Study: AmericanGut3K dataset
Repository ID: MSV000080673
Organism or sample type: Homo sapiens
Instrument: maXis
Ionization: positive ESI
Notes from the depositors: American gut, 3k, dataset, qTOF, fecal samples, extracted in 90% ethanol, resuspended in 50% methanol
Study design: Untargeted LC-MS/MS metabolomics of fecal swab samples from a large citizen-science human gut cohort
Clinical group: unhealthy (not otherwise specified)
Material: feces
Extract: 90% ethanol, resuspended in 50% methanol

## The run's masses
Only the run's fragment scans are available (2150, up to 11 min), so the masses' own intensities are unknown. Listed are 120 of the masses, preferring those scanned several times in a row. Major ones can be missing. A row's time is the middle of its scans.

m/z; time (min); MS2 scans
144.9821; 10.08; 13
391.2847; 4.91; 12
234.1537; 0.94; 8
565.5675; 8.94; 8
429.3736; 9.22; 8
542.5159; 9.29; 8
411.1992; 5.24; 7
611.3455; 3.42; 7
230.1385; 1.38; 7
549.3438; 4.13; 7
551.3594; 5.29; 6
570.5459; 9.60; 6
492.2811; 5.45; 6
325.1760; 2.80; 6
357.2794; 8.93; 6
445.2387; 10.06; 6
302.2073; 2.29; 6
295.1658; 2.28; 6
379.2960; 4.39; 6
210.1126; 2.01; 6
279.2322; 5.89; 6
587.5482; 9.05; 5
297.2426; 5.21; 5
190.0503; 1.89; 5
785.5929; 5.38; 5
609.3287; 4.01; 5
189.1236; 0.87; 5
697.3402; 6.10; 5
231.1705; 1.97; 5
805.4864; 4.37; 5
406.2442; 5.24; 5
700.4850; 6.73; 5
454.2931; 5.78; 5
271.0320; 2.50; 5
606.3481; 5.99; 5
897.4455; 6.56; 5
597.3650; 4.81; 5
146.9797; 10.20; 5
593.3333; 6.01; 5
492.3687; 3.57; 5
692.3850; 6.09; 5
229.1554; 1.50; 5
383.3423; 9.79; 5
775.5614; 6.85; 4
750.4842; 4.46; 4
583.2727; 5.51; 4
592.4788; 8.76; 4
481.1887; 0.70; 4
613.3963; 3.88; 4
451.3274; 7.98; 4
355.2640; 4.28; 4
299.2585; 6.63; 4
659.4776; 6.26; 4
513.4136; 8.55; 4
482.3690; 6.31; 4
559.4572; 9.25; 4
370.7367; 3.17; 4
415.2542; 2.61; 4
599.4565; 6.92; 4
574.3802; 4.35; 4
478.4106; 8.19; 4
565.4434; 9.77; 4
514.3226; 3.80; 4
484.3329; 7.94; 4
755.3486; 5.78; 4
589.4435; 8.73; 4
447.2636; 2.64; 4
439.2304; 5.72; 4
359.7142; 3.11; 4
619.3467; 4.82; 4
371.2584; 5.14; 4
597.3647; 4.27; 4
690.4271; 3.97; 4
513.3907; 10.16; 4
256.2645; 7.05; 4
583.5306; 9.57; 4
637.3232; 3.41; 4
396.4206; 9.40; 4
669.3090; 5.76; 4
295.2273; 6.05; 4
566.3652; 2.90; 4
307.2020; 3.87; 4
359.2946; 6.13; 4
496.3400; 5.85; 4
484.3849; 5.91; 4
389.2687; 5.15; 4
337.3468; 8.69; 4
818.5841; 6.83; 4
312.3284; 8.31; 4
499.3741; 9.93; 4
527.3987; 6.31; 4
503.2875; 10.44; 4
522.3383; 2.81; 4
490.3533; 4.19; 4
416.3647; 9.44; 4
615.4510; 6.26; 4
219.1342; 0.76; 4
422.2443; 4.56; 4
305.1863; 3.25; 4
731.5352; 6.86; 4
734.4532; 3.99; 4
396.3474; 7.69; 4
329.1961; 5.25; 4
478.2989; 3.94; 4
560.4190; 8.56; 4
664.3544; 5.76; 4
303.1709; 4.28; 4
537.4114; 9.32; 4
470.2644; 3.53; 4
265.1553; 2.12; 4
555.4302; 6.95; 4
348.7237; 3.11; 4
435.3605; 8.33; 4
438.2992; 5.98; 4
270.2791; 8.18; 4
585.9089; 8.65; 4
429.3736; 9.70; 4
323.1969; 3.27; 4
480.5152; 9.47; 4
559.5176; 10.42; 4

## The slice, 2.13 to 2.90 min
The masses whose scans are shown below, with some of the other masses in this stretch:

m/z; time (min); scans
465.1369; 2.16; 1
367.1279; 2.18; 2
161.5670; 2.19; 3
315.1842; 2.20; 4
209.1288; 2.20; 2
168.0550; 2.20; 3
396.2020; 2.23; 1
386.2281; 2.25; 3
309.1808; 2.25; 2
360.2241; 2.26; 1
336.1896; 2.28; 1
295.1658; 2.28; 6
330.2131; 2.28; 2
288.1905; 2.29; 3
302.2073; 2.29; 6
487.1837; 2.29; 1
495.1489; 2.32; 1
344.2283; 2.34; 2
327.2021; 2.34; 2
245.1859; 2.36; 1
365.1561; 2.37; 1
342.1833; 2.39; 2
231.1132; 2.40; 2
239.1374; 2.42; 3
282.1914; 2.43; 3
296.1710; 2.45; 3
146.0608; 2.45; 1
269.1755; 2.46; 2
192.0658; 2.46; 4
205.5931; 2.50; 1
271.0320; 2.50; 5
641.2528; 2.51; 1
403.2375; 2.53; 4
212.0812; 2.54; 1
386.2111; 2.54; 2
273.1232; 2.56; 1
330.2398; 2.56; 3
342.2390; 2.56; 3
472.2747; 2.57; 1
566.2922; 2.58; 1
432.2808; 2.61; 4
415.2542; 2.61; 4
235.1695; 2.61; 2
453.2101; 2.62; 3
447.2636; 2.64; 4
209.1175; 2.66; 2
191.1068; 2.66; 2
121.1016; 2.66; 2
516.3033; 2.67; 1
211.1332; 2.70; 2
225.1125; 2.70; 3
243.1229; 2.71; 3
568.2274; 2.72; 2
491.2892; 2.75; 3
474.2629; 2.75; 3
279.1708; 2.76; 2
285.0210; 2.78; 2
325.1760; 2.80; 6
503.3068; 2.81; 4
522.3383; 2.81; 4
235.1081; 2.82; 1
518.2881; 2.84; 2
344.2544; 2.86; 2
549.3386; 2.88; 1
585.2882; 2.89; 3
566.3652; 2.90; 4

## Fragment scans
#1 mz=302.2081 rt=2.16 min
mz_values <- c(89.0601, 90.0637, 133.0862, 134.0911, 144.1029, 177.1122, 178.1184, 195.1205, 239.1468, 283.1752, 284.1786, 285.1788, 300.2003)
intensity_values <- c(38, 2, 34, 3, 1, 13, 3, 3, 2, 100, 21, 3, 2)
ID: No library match. No confident formula. Low-mass fragments fit 133.0862 C6H13O3+, 89.0601 C4H9O2+.

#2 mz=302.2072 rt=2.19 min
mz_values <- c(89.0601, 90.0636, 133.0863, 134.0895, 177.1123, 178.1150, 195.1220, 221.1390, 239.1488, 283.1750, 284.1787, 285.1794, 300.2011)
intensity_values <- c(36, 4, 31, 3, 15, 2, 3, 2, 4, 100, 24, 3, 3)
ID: Reads as magnesium adduct ion (MgC16H31O2Na+).

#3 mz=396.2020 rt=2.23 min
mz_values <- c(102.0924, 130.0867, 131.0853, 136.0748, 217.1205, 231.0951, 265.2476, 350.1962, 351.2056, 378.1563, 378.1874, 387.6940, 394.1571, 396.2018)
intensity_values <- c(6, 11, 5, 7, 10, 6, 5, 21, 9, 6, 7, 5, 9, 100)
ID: Composition C20H30NO7+; not identified further.

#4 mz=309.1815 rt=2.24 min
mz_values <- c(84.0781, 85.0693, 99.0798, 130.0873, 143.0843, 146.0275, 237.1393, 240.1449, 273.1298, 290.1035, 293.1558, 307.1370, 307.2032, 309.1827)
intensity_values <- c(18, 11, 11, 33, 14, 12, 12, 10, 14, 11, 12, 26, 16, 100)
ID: Ion formula probably C16H25N2O4+. A better scan would help confirm this.

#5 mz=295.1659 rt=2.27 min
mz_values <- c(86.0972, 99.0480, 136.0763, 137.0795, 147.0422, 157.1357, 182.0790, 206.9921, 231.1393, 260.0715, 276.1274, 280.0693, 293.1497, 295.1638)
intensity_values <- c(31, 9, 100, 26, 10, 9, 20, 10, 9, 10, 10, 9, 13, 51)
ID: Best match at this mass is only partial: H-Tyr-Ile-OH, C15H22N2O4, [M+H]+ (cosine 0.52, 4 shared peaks). Tentative formulas, best first: C15H23N2O4+, score 0.42. Low-mass fragments fit 136.0763 C8H10NO+, 86.0972 C5H12N+.

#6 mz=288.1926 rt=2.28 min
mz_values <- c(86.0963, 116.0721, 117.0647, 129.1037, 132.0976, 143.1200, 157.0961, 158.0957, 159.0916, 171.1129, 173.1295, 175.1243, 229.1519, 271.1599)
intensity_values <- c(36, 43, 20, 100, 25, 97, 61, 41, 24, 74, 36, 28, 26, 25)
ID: Ion formula probably C13H26N3O4+. A better scan would help confirm this.

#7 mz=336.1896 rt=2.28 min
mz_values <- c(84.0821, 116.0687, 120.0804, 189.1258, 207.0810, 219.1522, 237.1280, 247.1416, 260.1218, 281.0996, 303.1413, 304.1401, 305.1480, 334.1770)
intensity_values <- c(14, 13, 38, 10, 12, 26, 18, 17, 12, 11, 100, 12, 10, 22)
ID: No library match. No confident formula. Neutral losses: CH5N to 305.1480. Low-mass fragments fit 120.0804 C8H10N+.

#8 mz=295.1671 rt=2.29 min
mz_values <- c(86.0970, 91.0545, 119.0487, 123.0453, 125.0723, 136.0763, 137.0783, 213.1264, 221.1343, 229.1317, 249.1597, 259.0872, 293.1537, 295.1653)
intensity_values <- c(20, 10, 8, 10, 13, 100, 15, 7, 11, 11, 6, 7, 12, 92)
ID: Ion C15H23N2O4+, likely [M+H]+ of C15H22N2O4; structure open. Class: Carboxylic acids and derivatives. A better scan would help confirm this.
Candidates for C15H22N2O4 [M+H]+, with the chance of each: CCCCC(NC(=O)C(N)Cc1ccc(O)cc1)C(=O)O (0.04); H-Leu-Tyr-OH, CC(C)CC(N)C(=O)NC(Cc1ccc(O)cc1)C(=O)O (0.03); H-Tyr-Ile-OH, CCC(C)C(NC(=O)C(N)Cc1ccc(O)cc1)C(=O)O (0.03); none of these (0.90)
Assigned peaks: 295.1653 precursor; 249.1597 C14H21N2O2+ loss of CH2O2; 136.0763 C8H10NO+ loss of C7H13NO3; 123.0453 C7H7O2+ loss of C8H16N2O2; 119.0487 C8H7O+ loss of C7H16N2O3; 91.0545 C7H7+; 86.0970 C5H12N+

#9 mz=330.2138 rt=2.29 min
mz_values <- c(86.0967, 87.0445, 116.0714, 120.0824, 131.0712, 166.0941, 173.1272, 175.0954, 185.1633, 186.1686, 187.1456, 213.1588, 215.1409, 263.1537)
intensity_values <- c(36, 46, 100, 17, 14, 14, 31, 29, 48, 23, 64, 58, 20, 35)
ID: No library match. No confident formula. Low-mass fragments fit 116.0714 C5H10NO2+, 87.0445 C4H7O2+, 86.0967 C5H12N+.

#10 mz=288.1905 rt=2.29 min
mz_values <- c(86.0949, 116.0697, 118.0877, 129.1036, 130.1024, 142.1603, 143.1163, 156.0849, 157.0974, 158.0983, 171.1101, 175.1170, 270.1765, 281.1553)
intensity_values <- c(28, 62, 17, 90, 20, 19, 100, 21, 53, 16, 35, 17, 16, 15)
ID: Ion formula probably C13H26N3O4+. A better scan would help confirm this.

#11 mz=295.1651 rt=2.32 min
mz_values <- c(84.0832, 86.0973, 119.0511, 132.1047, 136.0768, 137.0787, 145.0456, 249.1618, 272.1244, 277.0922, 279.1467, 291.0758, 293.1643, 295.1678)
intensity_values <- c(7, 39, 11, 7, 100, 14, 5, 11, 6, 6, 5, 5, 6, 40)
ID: [M+H]+ of C15H22N2O4; a weak lead is H-Tyr-Ile-OH, CCC(C)C(NC(=O)C(N)Cc1ccc(O)cc1)C(=O)O or something close to it. Class: Carboxylic acids and derivatives.
Candidates for C15H22N2O4 [M+H]+, with the chance of each: H-Tyr-Ile-OH, CCC(C)C(NC(=O)C(N)Cc1ccc(O)cc1)C(=O)O (0.14); H-Leu-Tyr-OH, CC(C)CC(N)C(=O)NC(Cc1ccc(O)cc1)C(=O)O (0.07); H-Tyr-Leu-OH, CC(C)CC(NC(=O)C(N)Cc1ccc(O)cc1)C(=O)O (0.05); CCCCC(NC(=O)C(N)Cc1ccc(O)cc1)C(=O)O (0.05); none of these (0.69)
Assigned peaks: 295.1678 precursor; 136.0768 C8H10NO+ loss of C7H13NO3; 86.0973 C5H12N+

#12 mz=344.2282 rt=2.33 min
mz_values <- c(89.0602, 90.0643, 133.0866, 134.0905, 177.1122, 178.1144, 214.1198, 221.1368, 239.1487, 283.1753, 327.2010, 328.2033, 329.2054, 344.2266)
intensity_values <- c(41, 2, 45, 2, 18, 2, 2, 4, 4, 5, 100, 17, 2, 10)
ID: C14H30O8, seen as [M+NH4]+; assigned to heptaethylene glycol, OCCOCCOCCOCCOCCOCCOCCO. Class: Organooxygen compounds.
Candidates for C14H30O8 [M+NH4]+, with the chance of each: heptaethylene glycol, OCCOCCOCCOCCOCCOCCOCCO (0.97); none of these (0.03)
Assigned peaks: 344.2266 precursor; 327.2010 C14H31O8+ loss of NH3; 283.1753 C12H27O7+ loss of C2H7NO; 177.1122 C8H17O4+; 133.0866 C6H13O3+; 89.0602 C4H9O2+

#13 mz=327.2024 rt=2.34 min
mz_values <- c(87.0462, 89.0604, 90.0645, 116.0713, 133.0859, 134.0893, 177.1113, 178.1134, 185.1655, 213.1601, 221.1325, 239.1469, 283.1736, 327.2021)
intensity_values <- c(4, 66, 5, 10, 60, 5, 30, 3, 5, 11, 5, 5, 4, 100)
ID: Comes out with scan 12, and together they fit one molecule, C14H30O8, as [M+NH4]+ there and [M+H]+ here. [M+H]+ of C14H30O8, probably heptaethylene glycol, OCCOCCOCCOCCOCCOCCOCCO. A better scan would help confirm this.
Candidates for C14H30O8 [M+H]+, with the chance of each: heptaethylene glycol, OCCOCCOCCOCCOCCOCCOCCO (0.80); none of these (0.20)
Assigned peaks: 327.2021 precursor; 133.0859 C6H13O3+ loss of C8H18O5; 89.0604 C4H9O2+

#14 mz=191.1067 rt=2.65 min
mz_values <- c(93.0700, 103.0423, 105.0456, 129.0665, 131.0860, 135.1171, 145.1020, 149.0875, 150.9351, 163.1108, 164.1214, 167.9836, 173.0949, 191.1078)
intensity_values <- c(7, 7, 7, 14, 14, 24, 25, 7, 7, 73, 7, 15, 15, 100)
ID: Ion C12H15O2+, likely [M+H]+ of C12H14O2; structure open.

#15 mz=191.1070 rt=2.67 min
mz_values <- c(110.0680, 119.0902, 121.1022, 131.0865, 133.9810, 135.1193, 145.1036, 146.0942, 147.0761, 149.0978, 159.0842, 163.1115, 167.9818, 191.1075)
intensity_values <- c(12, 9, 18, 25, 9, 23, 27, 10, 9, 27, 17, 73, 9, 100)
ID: Composition C12H15O2+; not identified further. A better scan would help confirm this.

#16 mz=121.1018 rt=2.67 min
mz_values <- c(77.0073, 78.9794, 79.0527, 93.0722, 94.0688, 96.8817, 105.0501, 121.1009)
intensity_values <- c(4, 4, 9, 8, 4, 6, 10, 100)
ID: Composition C9H13+; not identified further. Possibly formed in the source.

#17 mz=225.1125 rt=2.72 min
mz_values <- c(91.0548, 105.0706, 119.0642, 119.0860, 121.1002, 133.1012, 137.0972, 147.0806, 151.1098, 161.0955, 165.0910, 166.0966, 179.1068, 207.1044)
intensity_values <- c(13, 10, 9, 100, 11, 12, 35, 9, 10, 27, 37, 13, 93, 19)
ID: Ion C12H17O4+, likely [M+H]+ of C12H16O4; structure open.
Assigned peaks: 179.1068 C11H15O2+ loss of CH2O2; 165.0910 C10H13O2+ loss of C2H4O2; 161.0955 C11H13O+ loss of CH2O2 + H2O; 147.0806 C10H11O+ loss of C2H6O3; 137.0972 C9H13O+ loss of C3H4O3; 133.1012 C10H13+ loss of C2H4O4; 119.0860 C9H11+ loss of C3H6O4; 105.0706 C8H9+ loss of C4H8O4; 91.0548 C7H7+ loss of C5H10O4

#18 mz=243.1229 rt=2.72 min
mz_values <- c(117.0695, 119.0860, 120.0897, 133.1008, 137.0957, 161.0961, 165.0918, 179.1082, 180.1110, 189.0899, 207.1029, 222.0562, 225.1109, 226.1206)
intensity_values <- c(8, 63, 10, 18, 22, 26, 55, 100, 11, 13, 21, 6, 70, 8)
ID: Composition C12H19O5+; not identified further. This ion alone may not settle the call.
Assigned peaks: 207.1029 C12H15O3+ loss of 2 H2O; 165.0918 C10H13O2+ loss of C2H6O3; 161.0961 C11H13O+; 137.0957 C9H13O+ loss of C3H6O4; 133.1008 C10H13+ loss of C2H6O5; 119.0860 C9H11+ loss of C3H8O5; 117.0695 C9H9+

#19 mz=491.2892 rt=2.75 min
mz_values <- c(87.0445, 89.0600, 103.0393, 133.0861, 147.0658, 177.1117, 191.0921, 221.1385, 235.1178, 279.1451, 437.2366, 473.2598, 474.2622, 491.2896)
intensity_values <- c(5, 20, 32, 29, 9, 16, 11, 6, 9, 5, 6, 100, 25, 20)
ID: Ion formula probably C28H44O5P+. This spectrum alone may not be enough to confirm it.

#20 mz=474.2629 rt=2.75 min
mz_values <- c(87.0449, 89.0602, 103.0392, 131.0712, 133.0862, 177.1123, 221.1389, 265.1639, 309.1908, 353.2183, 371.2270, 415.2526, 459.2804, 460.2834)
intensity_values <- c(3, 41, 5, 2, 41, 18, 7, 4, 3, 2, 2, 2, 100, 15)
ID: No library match. No confident formula. Low-mass fragments fit 133.0862 C6H13O3+, 89.0602 C4H9O2+.

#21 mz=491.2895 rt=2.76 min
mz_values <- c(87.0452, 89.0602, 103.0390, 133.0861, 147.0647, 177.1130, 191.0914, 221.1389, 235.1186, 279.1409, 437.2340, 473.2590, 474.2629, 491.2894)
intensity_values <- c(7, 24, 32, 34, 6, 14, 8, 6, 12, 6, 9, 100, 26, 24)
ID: Ion formula probably C28H44O5P+. This spectrum alone may not be enough to confirm it.

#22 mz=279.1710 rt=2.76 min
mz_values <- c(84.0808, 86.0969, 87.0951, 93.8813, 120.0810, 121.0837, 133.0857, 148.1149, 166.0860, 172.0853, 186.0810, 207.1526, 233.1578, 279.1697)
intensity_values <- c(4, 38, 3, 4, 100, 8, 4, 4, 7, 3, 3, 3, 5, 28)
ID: Ion C15H23N2O3+, likely [M+H]+ of C15H22N2O3; structure open. Class: Carboxylic acids and derivatives. A better scan would help confirm this.
Assigned peaks: 279.1697 precursor; 166.0860 C9H12NO2+ loss of C6H11NO; 120.0810 C8H10N+ loss of C7H13NO3; 86.0969 C5H12N+ loss of C10H11NO3; 84.0808 C5H10N+ loss of C10H13NO3

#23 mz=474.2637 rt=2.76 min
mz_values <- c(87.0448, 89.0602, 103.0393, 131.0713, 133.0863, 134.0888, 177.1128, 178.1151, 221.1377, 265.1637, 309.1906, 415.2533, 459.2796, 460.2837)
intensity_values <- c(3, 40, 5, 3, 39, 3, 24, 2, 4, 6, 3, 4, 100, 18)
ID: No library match. No confident formula. Low-mass fragments fit 133.0863 C6H13O3+, 103.0393 C4H7O3+, 89.0602 C4H9O2+.

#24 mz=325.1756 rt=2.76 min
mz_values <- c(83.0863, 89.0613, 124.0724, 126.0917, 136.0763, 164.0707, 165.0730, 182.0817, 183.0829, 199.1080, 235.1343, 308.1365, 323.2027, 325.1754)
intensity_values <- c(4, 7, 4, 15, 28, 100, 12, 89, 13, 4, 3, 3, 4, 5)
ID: Composition C16H25N2O5+; not identified further. A better scan would help confirm this.
Assigned peaks: 325.1754 precursor; 182.0817 C9H12NO3+ loss of C7H13NO2; 164.0707 C9H10NO2+ loss of C7H15NO3; 136.0763 C8H10NO+ loss of C8H15NO4; 126.0917 C7H12NO+ loss of C9H13NO4

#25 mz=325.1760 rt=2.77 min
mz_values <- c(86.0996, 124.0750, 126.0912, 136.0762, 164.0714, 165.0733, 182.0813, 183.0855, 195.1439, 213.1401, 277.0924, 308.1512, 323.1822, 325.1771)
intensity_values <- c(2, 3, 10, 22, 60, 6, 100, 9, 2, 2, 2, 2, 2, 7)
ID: Composition C16H25N2O5+; not identified further. A better scan would help confirm this.
Assigned peaks: 325.1771 precursor; 182.0813 C9H12NO3+ loss of C7H13NO2; 164.0714 C9H10NO2+ loss of C7H15NO3; 136.0762 C8H10NO+ loss of C8H15NO4; 126.0912 C7H12NO+ loss of C9H13NO4

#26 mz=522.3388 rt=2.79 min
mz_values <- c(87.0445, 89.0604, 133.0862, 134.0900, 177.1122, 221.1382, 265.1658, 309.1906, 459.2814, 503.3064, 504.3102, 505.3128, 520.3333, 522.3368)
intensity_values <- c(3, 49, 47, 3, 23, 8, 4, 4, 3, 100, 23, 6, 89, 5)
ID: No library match. No confident formula. Low-mass fragments fit 133.0862 C6H13O3+, 89.0604 C4H9O2+.

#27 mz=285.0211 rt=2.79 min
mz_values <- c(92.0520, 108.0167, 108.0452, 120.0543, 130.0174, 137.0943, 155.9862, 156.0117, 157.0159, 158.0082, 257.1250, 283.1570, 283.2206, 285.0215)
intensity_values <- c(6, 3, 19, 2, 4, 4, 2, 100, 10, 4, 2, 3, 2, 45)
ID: [M+H]+ of C10H9ClN4O2S, probably Sulfachloropyridazine, Nc1ccc(S(=O)(=O)Nc2ccc(Cl)nn2)cc1. Class: Benzene and substituted derivatives.
Candidates for C10H9ClN4O2S [M+H]+, with the chance of each: Sulfachloropyridazine, Nc1ccc(S(=O)(=O)Nc2ccc(Cl)nn2)cc1 (0.87); Sulfaclozine, Nc1ccc(S(=O)(=O)Nc2cncc(Cl)n2)cc1 (0.04); none of these (0.09)
Assigned peaks: 285.0215 precursor; 156.0117 C6H6NO2S+ loss of C4H4ClN3; 130.0174 C4H5ClN3+ loss of C6H5NO2S; 108.0452 C6H6NO+ loss of C4H4ClN3OS

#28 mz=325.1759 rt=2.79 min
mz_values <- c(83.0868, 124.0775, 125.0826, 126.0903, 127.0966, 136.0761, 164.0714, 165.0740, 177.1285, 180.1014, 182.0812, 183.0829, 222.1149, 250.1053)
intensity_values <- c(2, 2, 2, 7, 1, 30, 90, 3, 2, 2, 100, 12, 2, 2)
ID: Ion formula probably C16H25N2O5+. This ion alone may not settle the call.
Assigned peaks: 182.0812 C9H12NO3+ loss of C7H13NO2; 164.0714 C9H10NO2+ loss of C7H15NO3; 136.0761 C8H10NO+ loss of C8H15NO4

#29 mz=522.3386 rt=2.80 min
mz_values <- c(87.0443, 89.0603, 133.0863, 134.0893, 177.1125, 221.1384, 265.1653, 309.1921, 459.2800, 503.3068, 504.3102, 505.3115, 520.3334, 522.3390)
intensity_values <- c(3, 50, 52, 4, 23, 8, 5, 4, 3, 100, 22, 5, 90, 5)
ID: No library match. No confident formula. Low-mass fragments fit 133.0863 C6H13O3+, 89.0603 C4H9O2+.

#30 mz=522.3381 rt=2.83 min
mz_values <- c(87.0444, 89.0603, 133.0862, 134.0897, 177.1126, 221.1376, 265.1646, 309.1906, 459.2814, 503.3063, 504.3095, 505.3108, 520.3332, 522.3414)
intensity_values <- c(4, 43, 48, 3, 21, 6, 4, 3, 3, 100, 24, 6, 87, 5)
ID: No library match. No confident formula. Low-mass fragments fit 133.0862 C6H13O3+, 89.0603 C4H9O2+.

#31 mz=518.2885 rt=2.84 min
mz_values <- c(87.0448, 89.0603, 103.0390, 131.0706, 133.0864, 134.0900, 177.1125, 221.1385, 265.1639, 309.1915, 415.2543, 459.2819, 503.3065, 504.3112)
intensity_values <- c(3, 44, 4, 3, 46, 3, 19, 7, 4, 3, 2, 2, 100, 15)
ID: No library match. No confident formula. Low-mass fragments fit 133.0864 C6H13O3+, 89.0603 C4H9O2+.

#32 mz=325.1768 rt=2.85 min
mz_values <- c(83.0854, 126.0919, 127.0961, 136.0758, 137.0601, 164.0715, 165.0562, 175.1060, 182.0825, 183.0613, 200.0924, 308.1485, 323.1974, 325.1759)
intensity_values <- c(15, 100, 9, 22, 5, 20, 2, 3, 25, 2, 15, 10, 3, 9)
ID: Ion formula probably C16H25N2O5+.
Assigned peaks: 325.1759 precursor; 308.1485 C16H22NO5+ loss of NH3; 200.0924 C9H14NO4+ loss of C7H11NO; 182.0825 C9H12NO3+ loss of C7H13NO2; 164.0715 C9H10NO2+ loss of C7H15NO3; 137.0601 C8H9O2+ loss of C8H16N2O3; 136.0758 C8H10NO+ loss of C8H15NO4; 126.0919 C7H12NO+ loss of C9H13NO4; 83.0854 C6H11+

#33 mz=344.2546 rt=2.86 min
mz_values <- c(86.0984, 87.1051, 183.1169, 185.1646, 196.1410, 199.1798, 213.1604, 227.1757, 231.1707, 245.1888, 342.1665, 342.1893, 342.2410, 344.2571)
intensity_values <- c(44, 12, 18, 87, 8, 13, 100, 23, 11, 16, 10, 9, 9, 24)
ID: Ion formula probably C17H34N3O4+.
Candidates for C17H33N3O4 [M+H]+, with the chance of each: Val-Ile-Ile, CCC(C)C(NC(=O)C(NC(=O)C(N)C(C)C)C(C)CC)C(=O)O (0.04); Val-Ile-Leu, CCC(C)C(NC(=O)C(N)C(C)C)C(=O)NC(CC(C)C)C(=O)O (0.04); Val-Leu-Ile, CCC(C)C(NC(=O)C(CC(C)C)NC(=O)C(N)C(C)C)C(=O)O (0.04); Leu-Val-Ile, CCC(C)C(NC(=O)C(NC(=O)C(N)CC(C)C)C(C)C)C(=O)O (0.03); none of these (0.85)
Assigned peaks: 344.2571 precursor; 245.1888 C15H23N3+•; 231.1707 C11H23N2O3+ loss of C6H11NO; 227.1757 C12H23N2O2+ loss of C5H11NO2; 213.1604 C11H21N2O2+ loss of C6H13NO2; 185.1646 C10H21N2O+ loss of C7H13NO3; 183.1169 C14H15+

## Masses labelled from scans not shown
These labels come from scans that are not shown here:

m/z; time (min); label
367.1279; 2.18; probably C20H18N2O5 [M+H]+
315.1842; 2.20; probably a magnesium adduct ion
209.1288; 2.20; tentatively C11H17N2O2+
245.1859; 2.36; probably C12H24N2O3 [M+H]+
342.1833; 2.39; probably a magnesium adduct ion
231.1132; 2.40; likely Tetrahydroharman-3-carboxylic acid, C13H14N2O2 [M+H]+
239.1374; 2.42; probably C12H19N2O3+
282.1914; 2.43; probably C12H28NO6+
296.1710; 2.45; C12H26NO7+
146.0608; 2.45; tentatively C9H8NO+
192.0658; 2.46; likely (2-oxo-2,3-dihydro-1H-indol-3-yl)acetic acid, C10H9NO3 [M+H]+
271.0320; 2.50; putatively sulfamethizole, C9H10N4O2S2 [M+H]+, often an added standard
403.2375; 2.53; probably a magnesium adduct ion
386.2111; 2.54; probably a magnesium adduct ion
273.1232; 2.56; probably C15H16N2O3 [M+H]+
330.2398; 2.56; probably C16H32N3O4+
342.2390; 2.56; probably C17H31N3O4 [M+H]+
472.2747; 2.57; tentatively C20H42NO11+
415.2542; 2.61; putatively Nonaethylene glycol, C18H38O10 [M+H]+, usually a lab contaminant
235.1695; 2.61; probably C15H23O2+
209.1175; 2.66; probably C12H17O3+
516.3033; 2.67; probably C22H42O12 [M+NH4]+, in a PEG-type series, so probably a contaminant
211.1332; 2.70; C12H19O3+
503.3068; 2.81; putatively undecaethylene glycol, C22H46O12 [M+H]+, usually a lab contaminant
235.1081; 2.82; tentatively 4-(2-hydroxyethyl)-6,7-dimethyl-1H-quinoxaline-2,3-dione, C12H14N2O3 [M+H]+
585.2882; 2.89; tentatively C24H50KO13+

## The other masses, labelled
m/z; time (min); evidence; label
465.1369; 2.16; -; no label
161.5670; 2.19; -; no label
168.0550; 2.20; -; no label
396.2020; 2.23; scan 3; probably C20H30NO7+
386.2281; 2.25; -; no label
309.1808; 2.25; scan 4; tentatively C16H25N2O4+
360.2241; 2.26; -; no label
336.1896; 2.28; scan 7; no label
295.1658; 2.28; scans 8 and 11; tentatively H-Tyr-Ile-OH or an isomer, C15H22N2O4 [M+H]+
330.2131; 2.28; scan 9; no label
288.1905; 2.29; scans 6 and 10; tentatively C13H26N3O4+
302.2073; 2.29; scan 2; probably a magnesium adduct ion
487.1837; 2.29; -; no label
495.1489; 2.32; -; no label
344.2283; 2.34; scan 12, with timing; probably [M+NH4]+ of the molecule that gives 327.2021 (likely heptaethylene glycol), usually a lab contaminant
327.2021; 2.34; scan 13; likely heptaethylene glycol, C14H30O8 [M+H]+, usually a lab contaminant
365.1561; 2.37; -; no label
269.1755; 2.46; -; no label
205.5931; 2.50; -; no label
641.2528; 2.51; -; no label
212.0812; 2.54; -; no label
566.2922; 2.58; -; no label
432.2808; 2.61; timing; probably [M+NH4]+ of the molecule that gives 415.2542 (putatively Nonaethylene glycol), usually a lab contaminant
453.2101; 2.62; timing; probably [M+K]+ of the molecule that gives 415.2542 (putatively Nonaethylene glycol), usually a lab contaminant
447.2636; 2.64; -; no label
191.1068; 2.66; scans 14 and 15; probably C12H14O2 [M+H]+
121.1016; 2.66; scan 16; probably C9H13+
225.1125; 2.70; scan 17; probably C12H16O4 [M+H]+
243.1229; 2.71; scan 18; probably C12H19O5+
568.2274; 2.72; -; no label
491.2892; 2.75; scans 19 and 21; tentatively C28H44O5P+
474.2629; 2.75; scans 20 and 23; no label
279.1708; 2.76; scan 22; probably C15H22N2O3 [M+H]+
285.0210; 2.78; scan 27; likely Sulfachloropyridazine, C10H9ClN4O2S [M+H]+, often an added standard
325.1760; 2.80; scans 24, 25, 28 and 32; probably C16H25N2O5+
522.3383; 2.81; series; probably an ethoxylated polymer, one of a series 44.026 Da apart in neutral mass
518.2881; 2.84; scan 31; no label
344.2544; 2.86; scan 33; tentatively C17H34N3O4+
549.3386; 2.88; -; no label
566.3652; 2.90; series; probably an ethoxylated polymer, one of a series 44.026 Da apart in neutral mass

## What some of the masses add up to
- At 2.34 min, 2 masses probably come from one molecule, likely heptaethylene glycol (C14H30O8), usually a lab contaminant: 327.2021 [M+H]+ and 344.2283 [M+NH4]+.
- At 2.61 min, 3 masses probably come from one molecule, putatively Nonaethylene glycol (C18H38O10), usually a lab contaminant: 415.2542 [M+H]+, 432.2808 [M+NH4]+ and 453.2101 [M+K]+.